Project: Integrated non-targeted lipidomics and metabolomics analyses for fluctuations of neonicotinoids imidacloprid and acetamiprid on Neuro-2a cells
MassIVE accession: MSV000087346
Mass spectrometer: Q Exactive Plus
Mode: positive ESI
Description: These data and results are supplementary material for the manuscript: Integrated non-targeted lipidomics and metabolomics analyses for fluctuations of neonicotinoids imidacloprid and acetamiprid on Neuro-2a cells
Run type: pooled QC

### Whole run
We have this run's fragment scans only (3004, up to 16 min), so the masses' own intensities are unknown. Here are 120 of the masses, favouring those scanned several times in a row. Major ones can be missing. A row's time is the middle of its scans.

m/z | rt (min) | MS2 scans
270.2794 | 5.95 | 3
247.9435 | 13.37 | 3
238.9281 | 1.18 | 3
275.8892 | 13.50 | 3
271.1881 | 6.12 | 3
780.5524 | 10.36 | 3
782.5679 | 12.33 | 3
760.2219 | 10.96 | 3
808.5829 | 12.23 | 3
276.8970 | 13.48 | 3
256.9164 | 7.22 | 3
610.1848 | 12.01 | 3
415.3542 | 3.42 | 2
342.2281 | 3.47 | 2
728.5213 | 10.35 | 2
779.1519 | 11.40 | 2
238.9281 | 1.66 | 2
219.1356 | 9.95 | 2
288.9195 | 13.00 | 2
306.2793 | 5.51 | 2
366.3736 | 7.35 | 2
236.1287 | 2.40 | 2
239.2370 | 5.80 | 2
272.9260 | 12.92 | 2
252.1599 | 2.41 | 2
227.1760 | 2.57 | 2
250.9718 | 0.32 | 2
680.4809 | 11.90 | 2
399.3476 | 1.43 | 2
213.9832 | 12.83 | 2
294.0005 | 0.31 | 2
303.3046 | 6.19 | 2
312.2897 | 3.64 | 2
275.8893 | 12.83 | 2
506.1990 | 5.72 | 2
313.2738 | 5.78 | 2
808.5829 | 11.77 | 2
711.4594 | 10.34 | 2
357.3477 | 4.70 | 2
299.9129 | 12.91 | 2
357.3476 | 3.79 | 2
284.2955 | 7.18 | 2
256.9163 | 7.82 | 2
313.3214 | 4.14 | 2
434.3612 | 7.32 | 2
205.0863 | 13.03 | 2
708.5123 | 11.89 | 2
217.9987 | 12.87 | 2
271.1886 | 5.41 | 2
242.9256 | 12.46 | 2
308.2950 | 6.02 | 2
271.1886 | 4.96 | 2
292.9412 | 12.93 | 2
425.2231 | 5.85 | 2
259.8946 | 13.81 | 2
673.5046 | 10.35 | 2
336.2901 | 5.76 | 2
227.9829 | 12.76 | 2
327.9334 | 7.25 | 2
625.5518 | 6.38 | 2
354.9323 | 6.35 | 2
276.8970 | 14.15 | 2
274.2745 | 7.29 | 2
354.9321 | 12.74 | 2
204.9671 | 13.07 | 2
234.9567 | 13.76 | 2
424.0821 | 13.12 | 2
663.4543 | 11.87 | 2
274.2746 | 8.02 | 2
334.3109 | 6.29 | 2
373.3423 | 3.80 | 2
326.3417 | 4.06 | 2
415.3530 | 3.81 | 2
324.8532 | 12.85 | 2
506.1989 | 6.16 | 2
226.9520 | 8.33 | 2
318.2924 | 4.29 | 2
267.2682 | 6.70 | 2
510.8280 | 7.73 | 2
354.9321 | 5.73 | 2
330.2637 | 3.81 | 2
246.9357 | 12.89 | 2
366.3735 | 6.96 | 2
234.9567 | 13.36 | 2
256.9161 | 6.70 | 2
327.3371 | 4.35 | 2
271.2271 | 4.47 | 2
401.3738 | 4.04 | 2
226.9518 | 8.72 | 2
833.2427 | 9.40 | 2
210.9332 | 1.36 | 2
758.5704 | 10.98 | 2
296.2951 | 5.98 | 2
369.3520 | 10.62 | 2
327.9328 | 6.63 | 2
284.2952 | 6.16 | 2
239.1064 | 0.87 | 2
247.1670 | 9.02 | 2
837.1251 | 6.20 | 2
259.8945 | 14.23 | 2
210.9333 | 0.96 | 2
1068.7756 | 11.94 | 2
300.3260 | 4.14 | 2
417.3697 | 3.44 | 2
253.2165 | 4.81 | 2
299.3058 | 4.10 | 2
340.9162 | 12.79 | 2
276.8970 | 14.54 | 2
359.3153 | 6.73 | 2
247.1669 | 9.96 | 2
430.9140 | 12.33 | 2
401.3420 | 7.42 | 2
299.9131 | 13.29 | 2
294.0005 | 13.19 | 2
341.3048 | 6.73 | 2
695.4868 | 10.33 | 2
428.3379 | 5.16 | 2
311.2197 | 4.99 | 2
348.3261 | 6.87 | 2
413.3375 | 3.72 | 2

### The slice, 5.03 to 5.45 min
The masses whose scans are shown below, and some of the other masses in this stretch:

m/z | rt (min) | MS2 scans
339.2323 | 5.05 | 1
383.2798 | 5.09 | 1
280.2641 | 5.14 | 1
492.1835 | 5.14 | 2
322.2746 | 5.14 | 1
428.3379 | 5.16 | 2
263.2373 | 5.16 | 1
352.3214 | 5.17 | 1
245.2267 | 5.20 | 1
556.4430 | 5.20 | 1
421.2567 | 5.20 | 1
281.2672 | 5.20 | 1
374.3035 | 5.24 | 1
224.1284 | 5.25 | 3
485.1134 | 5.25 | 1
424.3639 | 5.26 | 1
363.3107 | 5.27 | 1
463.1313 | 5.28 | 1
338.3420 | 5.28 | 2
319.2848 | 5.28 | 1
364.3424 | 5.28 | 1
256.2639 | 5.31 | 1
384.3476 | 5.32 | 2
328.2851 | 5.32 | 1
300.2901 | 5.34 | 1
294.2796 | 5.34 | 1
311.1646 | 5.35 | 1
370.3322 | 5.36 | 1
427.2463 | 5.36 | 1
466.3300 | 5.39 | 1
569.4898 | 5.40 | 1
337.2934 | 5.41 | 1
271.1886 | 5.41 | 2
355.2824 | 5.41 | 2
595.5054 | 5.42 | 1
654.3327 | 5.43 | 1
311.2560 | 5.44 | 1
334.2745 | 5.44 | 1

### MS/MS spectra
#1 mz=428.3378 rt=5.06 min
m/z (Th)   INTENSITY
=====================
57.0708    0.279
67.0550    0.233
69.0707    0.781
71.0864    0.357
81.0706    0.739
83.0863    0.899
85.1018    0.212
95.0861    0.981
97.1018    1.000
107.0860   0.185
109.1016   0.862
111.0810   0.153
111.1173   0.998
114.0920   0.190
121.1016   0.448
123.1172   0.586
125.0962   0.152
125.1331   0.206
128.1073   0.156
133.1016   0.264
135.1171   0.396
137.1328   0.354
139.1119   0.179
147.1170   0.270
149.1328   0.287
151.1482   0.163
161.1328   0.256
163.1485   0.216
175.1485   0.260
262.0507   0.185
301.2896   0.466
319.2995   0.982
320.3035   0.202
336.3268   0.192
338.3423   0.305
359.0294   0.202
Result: The ion is C24H46NO5+. Estimated probability 0.98.
Peak formulas, by exact mass: 57.0708 C4H9+ | 67.0550 C5H7+ | 69.0707 C5H9+ | 71.0864 C5H11+ | 81.0706 C6H9+ | 83.0863 C6H11+ | 85.1018 C6H13+ | 95.0861 C7H11+ | 97.1018 C7H13+ | 107.0860 C8H11+ | 109.1016 C8H13+ | 111.0810 C7H11O+ | 111.1173 C8H15+ | 121.1016 C9H13+ | 123.1172 C9H15+ | 125.0962 C8H13O+ | 125.1331 C9H17+ | 133.1016 C10H13+ | 135.1171 C10H15+ | 137.1328 C10H17+ | 139.1119 C9H15O+ | 147.1170 C11H15+ | 149.1328 C11H17+ | 151.1482 C11H19+ | 161.1328 C12H17+ | 163.1485 C12H19+ | 175.1485 C13H19+ | 301.2896 C22H37+ | 319.2995 C22H39O+ | 336.3268 C22H42NO+ loss of C2H4O4 | 338.3423 C22H44NO+ loss of C2H2O4

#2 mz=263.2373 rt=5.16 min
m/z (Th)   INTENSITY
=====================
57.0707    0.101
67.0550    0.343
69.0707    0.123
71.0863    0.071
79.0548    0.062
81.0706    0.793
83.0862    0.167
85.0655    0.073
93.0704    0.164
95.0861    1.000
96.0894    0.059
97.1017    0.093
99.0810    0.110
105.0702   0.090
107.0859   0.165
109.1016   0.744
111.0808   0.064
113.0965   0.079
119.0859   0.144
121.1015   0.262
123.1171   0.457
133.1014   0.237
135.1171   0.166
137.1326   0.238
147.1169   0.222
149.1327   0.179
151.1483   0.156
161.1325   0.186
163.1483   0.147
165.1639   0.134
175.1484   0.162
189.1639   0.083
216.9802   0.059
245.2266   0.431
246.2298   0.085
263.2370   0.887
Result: The ion is C18H31O+. Estimated probability 1.00.
Peak formulas, by exact mass: 57.0707 C4H9+ | 67.0550 C5H7+ | 69.0707 C5H9+ | 71.0863 C5H11+ | 79.0548 C6H7+ | 81.0706 C6H9+ | 83.0862 C6H11+ | 85.0655 C5H9O+ | 93.0704 C7H9+ | 95.0861 C7H11+ | 97.1017 C7H13+ | 99.0810 C6H11O+ | 105.0702 C8H9+ | 107.0859 C8H11+ | 109.1016 C8H13+ | 111.0808 C7H11O+ | 113.0965 C7H13O+ | 119.0859 C9H11+ | 121.1015 C9H13+ | 123.1171 C9H15+ | 133.1014 C10H13+ | 135.1171 C10H15+ | 137.1326 C10H17+ | 147.1169 C11H15+ | 149.1327 C11H17+ | 151.1483 C11H19+ | 161.1325 C12H17+ | 163.1483 C12H19+ | 165.1639 C12H21+ loss of C6H10O | 175.1484 C13H19+ loss of C5H12O | 189.1639 C14H21+ loss of C4H10O | 245.2266 C18H29+ loss of H2O | 263.2370 precursor

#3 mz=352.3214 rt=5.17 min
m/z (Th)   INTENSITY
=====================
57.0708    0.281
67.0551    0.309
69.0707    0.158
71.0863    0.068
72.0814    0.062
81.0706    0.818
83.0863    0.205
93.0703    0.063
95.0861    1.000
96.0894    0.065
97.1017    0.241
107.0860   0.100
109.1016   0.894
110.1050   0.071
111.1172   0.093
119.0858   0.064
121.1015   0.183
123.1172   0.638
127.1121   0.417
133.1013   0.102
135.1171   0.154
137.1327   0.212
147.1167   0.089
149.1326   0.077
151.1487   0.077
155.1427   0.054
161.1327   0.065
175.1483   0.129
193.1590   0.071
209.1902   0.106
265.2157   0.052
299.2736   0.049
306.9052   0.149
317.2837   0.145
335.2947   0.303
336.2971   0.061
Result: C22H42NO2+; most likely C22H38O2 as [M+NH4]+. No structure assigned. Estimated probability 0.90. Class: Fatty Acyls.
Peak formulas, by exact mass: 57.0708 C4H9+ | 67.0551 C5H7+ | 69.0707 C5H9+ | 71.0863 C5H11+ | 81.0706 C6H9+ | 83.0863 C6H11+ | 93.0703 C7H9+ | 95.0861 C7H11+ | 97.1017 C7H13+ | 107.0860 C8H11+ | 109.1016 C8H13+ | 111.1172 C8H15+ | 119.0858 C9H11+ | 121.1015 C9H13+ | 123.1172 C9H15+ | 127.1121 C8H15O+ | 133.1013 C10H13+ | 135.1171 C10H15+ | 137.1327 C10H17+ | 147.1167 C11H15+ | 149.1326 C11H17+ | 151.1487 C11H19+ | 155.1427 C10H19O+ | 161.1327 C12H17+ | 175.1483 C13H19+ | 193.1590 C13H21O+ | 209.1902 C14H25O+ | 299.2736 C22H35+ loss of 2 H2O + NH3 | 317.2837 C22H37O+ loss of H2O + NH3 | 335.2947 C22H39O2+ loss of NH3

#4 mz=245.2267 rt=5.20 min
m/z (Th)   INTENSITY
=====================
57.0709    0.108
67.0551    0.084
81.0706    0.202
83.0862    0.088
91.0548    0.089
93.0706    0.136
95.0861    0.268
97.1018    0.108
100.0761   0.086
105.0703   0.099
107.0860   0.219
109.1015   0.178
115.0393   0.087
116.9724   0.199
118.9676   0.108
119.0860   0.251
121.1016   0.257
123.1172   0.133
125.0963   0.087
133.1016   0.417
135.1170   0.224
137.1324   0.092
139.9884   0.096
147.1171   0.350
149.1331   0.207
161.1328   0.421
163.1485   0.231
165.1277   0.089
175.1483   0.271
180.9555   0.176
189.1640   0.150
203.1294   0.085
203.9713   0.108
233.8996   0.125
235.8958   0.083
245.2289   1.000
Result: Losses from the precursor: C4H8 to 189.1640. Fragments with one fitting formula: 163.1485 C12H19+, 161.1328 C12H17+, 149.1331 C11H17+, 147.1171 C11H15+, 137.1324 C10H17+, 135.1170 C10H15+, 133.1016 C10H13+, 123.1172 C9H15+, 121.1016 C9H13+, 119.0860 C9H11+, 109.1015 C8H13+, 107.0860 C8H11+, 105.0703 C8H9+, 97.1018 C7H13+, 95.0861 C7H11+, 93.0706 C7H9+, 91.0548 C7H7+, 83.0862 C6H11+, 81.0706 C6H9+, 67.0551 C5H7+.

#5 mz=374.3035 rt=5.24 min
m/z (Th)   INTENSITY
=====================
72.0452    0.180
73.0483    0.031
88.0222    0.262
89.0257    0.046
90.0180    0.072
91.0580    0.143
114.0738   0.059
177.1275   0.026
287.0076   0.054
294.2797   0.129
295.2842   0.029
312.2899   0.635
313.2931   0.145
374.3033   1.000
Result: The ion is C22H41NNaO2+. This ion alone may not settle the call. Estimated probability 0.98.
Peak formulas, by exact mass: 72.0452 C3H6NO+ | 177.1275 C12H17O+ | 294.2797 C19H36NO+ loss of C3H5NaO | 312.2899 C19H38NO2+ loss of C3H3Na | 374.3033 precursor

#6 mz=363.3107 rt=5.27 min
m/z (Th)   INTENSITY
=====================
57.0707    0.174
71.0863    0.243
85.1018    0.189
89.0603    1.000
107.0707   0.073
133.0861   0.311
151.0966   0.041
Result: Level 3: C20H42O5 | [M+H]+ | 3,6,9,12-Tetraoxatetracosan-1-ol or isomer | C(COCCOCCOCCO)OCCCCCCCCCCCC Chain isomers are possible.
Peak formulas, by exact mass: 57.0707 C4H9+ | 71.0863 C5H11+ | 85.1018 C6H13+ | 107.0707 C4H11O3+ | 151.0966 C6H15O4+

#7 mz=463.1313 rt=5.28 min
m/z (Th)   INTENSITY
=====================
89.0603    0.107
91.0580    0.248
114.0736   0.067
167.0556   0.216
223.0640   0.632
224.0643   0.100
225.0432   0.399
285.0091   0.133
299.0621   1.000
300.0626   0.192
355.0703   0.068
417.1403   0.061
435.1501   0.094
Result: Reads as siloxane background ion. Estimated probability 0.97.

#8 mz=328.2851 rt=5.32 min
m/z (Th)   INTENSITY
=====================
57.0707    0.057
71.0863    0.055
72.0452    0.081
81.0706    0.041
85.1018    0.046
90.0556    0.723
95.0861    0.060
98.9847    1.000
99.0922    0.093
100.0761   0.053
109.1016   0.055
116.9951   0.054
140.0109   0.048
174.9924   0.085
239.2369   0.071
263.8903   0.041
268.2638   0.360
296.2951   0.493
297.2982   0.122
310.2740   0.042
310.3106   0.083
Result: C19H38NO3+; most likely C19H37NO3 as [M+H]+. No structure assigned.

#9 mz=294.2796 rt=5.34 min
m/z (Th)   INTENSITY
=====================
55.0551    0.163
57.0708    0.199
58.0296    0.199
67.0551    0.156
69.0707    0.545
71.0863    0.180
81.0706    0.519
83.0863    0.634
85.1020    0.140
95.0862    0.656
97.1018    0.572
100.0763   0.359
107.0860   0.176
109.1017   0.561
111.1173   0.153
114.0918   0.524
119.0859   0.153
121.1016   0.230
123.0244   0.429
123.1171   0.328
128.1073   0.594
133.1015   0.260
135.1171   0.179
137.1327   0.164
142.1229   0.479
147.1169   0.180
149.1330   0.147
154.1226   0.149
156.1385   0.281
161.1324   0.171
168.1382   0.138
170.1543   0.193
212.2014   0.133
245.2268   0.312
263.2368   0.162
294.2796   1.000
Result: A weak lead: FA 18:2 amide of methylamine, C19H35NO, [M+H]+. Estimated probability 0.69.
Peak formulas, by exact mass: 55.0551 C4H7+ | 57.0708 C4H9+ | 58.0296 C2H4NO+ | 67.0551 C5H7+ | 69.0707 C5H9+ | 71.0863 C5H11+ | 81.0706 C6H9+ | 83.0863 C6H11+ | 85.1020 C6H13+ | 95.0862 C7H11+ | 97.1018 C7H13+ | 100.0763 C5H10NO+ | 107.0860 C8H11+ | 109.1017 C8H13+ | 111.1173 C8H15+ | 114.0918 C6H12NO+ | 119.0859 C9H11+ | 121.1016 C9H13+ | 123.1171 C9H15+ | 128.1073 C7H14NO+ | 133.1015 C10H13+ | 135.1171 C10H15+ | 137.1327 C10H17+ | 142.1229 C8H16NO+ | 147.1169 C11H15+ | 149.1330 C11H17+ | 154.1226 C9H16NO+ | 156.1385 C9H18NO+ | 161.1324 C12H17+ | 168.1382 C10H18NO+ | 170.1543 C10H20NO+ | 212.2014 C13H26NO+ loss of C6H10 | 245.2268 C18H29+ | 263.2368 C18H31O+ loss of CH5N | 294.2796 precursor

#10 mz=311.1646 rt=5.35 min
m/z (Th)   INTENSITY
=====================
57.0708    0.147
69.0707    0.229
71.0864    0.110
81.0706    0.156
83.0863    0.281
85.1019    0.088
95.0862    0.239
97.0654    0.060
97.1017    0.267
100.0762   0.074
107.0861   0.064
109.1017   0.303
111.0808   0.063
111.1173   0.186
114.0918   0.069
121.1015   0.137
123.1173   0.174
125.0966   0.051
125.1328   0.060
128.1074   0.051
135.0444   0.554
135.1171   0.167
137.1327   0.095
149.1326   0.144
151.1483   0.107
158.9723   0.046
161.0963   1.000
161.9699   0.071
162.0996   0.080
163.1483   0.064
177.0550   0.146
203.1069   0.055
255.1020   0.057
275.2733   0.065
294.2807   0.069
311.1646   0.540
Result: The ion is C20H23O3+. Estimated probability 1.00.
Peak formulas, by exact mass: 57.0708 C4H9+ | 69.0707 C5H9+ | 71.0864 C5H11+ | 81.0706 C6H9+ | 83.0863 C6H11+ | 85.1019 C6H13+ | 95.0862 C7H11+ | 97.0654 C6H9O+ | 97.1017 C7H13+ | 107.0861 C8H11+ | 109.1017 C8H13+ | 111.0808 C7H11O+ | 111.1173 C8H15+ | 121.1015 C9H13+ | 123.1173 C9H15+ | 125.0966 C8H13O+ | 125.1328 C9H17+ | 135.0444 C8H7O2+ | 135.1171 C10H15+ | 137.1327 C10H17+ | 149.1326 C11H17+ | 161.0963 C11H13O+ | 163.1483 C12H19+ | 177.0550 C10H9O3+ | 203.1069 C13H15O2+ | 255.1020 C16H15O3+ loss of C4H8 | 311.1646 precursor

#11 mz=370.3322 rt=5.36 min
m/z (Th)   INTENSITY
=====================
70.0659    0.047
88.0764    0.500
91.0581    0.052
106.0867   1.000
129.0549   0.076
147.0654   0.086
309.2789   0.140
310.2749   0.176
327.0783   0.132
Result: Probably FA 18:1 amide of diethanolamine, C22H43NO3, as [M+H]+. Estimated probability 0.87.
Peak formulas, by exact mass: 70.0659 C4H8N+ | 88.0764 C4H10NO+ | 106.0867 C4H12NO2+ | 129.0549 C6H9O3+ | 309.2789 C20H37O2+ loss of C2H7NO | 310.2749 C19H36NO2+ loss of C3H8O

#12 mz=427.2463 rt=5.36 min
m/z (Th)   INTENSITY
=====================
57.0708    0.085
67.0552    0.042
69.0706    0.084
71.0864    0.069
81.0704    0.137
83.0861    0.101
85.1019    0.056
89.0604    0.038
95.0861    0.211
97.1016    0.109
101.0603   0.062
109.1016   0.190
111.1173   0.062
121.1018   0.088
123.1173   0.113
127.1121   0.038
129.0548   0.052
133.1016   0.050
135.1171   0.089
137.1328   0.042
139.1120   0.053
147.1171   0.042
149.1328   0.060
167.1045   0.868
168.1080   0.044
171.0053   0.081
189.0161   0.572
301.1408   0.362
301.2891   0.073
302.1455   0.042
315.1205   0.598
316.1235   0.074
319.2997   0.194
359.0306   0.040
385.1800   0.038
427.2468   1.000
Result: C24H36NaO5+; most likely C24H36O5 as [M+Na]+. No structure assigned. Estimated probability 0.90.
Structure candidates for C24H36O5 [M+Na]+, most likely first: CCCCC(CC)COC(=O)c1ccccc1C(=O)OCC(CC)CCC(C)=O (in silico): 0.08 | 2-O-octanoyl 1-O-octyl benzene-1,2-dicarboxylate, CCCCCCCCOC(=O)c1ccccc1C(=O)OC(=O)CCCCCCC: 0.05 | none of these: 0.87
Peak formulas, by exact mass: 57.0708 C4H9+ | 67.0552 C5H7+ | 69.0706 C5H9+ | 71.0864 C5H11+ | 81.0704 C6H9+ | 83.0861 C6H11+ | 85.1019 C6H13+ | 95.0861 C7H11+ | 97.1016 C7H13+ | 101.0603 C5H9O2+ | 109.1016 C8H13+ | 111.1173 C8H15+ | 121.1018 C9H13+ | 123.1173 C9H15+ | 127.1121 C8H15O+ | 129.0548 C6H9O3+ | 133.1016 C10H13+ | 135.1171 C10H15+ | 137.1328 C10H17+ | 139.1120 C9H15O+ | 147.1171 C11H15+ | 149.1328 C11H17+ | 167.1045 C8H16NaO2+ | 189.0161 C8H6NaO4+ | 301.1408 C16H22NaO4+ | 315.1205 C16H20NaO5+ | 427.2468 precursor

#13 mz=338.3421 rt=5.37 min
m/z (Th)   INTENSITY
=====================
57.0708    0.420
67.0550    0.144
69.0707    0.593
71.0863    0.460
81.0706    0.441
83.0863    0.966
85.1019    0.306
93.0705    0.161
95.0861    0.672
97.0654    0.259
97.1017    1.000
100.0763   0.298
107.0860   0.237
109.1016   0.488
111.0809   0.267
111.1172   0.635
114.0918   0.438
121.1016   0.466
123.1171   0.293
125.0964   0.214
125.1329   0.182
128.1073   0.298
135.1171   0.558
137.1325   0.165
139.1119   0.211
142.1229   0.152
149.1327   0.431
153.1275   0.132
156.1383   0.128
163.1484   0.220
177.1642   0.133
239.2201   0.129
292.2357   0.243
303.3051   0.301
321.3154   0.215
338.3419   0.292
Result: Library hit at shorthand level: FA 22:1 amide | C22H43NO | [M+H]+.
Peak formulas, by exact mass: 57.0708 C4H9+ | 67.0550 C5H7+ | 69.0707 C5H9+ | 71.0863 C5H11+ | 81.0706 C6H9+ | 83.0863 C6H11+ | 85.1019 C6H13+ | 93.0705 C7H9+ | 95.0861 C7H11+ | 97.0654 C6H9O+ | 97.1017 C7H13+ | 100.0763 C5H10NO+ | 107.0860 C8H11+ | 109.1016 C8H13+ | 111.0809 C7H11O+ | 111.1172 C8H15+ | 114.0918 C6H12NO+ | 121.1016 C9H13+ | 123.1171 C9H15+ | 125.0964 C8H13O+ | 125.1329 C9H17+ | 128.1073 C7H14NO+ | 135.1171 C10H15+ | 137.1325 C10H17+ | 139.1119 C9H15O+ | 142.1229 C8H16NO+ | 149.1327 C11H17+ | 153.1275 C10H17O+ | 156.1383 C9H18NO+ | 163.1484 C12H19+ | 177.1642 C13H21+ | 303.3051 C22H39+ loss of H2O + NH3 | 321.3154 C22H41O+ loss of NH3 | 338.3419 precursor

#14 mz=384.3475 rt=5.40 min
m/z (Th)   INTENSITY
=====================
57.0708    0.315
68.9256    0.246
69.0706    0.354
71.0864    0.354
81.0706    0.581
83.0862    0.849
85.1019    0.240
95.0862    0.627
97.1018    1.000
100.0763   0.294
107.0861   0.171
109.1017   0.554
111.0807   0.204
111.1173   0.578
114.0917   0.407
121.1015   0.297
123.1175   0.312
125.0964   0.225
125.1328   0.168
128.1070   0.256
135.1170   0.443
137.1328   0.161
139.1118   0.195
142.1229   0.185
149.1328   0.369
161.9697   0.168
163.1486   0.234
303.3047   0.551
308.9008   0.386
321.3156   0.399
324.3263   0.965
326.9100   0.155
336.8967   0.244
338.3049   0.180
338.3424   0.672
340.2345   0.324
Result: C23H46NO3+; most likely C23H45NO3 as [M+H]+. No structure assigned. Estimated probability 0.92.
Structure candidates for C23H45NO3 [M+H]+, most likely first: 23-amino-23-oxotricosanoic acid, NC(=O)CCCCCCCCCCCCCCCCCCCCCC(=O)O: 0.14 | none of these: 0.86
Peak formulas, by exact mass: 57.0708 C4H9+ | 69.0706 C5H9+ | 71.0864 C5H11+ | 81.0706 C6H9+ | 83.0862 C6H11+ | 85.1019 C6H13+ | 95.0862 C7H11+ | 97.1018 C7H13+ | 100.0763 C5H10NO+ | 107.0861 C8H11+ | 109.1017 C8H13+ | 111.0807 C7H11O+ | 111.1173 C8H15+ | 114.0917 C6H12NO+ | 121.1015 C9H13+ | 123.1175 C9H15+ | 125.0964 C8H13O+ | 125.1328 C9H17+ | 128.1070 C7H14NO+ | 135.1170 C10H15+ | 137.1328 C10H17+ | 139.1118 C9H15O+ | 142.1229 C8H16NO+ | 149.1328 C11H17+ | 163.1486 C12H19+ | 303.3047 C22H39+ | 321.3156 C22H41O+ loss of CH5NO2 | 324.3263 C21H42NO+ loss of C2H4O2 | 338.3049 C21H40NO2+ loss of C2H6O | 338.3424 C22H44NO+ loss of CH2O2

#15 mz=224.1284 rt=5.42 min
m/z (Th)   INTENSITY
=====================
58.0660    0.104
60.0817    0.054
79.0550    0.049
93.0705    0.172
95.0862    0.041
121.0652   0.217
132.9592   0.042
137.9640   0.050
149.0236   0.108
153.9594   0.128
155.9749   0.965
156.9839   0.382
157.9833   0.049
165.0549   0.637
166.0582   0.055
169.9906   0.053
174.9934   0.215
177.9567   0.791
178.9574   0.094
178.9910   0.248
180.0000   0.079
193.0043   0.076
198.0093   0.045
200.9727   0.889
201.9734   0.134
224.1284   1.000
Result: Best ion formula, uncertain: C12H18NO3+. Much of the strong signal is not assigned to this ion.

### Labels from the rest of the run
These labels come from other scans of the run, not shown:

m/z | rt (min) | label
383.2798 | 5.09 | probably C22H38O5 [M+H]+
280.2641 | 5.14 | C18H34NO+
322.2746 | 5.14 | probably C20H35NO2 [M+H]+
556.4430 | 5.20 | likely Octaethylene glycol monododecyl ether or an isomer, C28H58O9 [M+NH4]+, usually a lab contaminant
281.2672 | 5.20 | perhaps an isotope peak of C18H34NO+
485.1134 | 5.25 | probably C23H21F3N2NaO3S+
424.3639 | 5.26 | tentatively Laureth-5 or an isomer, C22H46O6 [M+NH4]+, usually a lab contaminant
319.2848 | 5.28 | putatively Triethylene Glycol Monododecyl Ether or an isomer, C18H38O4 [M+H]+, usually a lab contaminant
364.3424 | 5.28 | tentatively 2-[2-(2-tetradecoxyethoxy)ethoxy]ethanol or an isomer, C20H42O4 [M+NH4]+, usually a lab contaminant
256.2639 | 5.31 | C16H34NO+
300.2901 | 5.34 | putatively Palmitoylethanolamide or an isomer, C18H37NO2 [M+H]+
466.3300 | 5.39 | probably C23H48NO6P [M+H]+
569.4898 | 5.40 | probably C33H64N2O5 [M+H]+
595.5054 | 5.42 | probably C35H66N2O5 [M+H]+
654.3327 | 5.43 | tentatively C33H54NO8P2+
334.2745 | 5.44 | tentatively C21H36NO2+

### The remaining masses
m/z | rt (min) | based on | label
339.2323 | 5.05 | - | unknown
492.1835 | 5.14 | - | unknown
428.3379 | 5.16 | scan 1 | C24H46NO5+
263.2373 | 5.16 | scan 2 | C18H31O+
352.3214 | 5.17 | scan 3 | probably C22H38O2 [M+NH4]+
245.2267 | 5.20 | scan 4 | unknown
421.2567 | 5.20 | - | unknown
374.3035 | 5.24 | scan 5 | probably C22H41NNaO2+
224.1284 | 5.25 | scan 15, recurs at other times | tentatively C12H18NO3+ (the spectrum may be mixed) (perhaps background, or a peak's tail)
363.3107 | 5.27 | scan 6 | tentatively 3,6,9,12-Tetraoxatetracosan-1-ol or an isomer, C20H42O5 [M+H]+, usually a lab contaminant
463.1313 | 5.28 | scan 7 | probably a siloxane background ion
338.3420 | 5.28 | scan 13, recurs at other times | putatively FA 22:1 amide, C22H43NO [M+H]+, usually a lab contaminant (perhaps background, or a peak's tail)
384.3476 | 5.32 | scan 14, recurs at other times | probably C23H45NO3 [M+H]+ (perhaps background, or a peak's tail)
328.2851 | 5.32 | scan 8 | probably C19H37NO3 [M+H]+
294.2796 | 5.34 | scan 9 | tentatively FA 18:2 amide of methylamine, C19H35NO [M+H]+
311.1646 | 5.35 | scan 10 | C20H23O3+
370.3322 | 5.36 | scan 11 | likely FA 18:1 amide of diethanolamine, C22H43NO3 [M+H]+, usually a lab contaminant
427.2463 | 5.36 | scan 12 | probably C24H36O5 [M+Na]+
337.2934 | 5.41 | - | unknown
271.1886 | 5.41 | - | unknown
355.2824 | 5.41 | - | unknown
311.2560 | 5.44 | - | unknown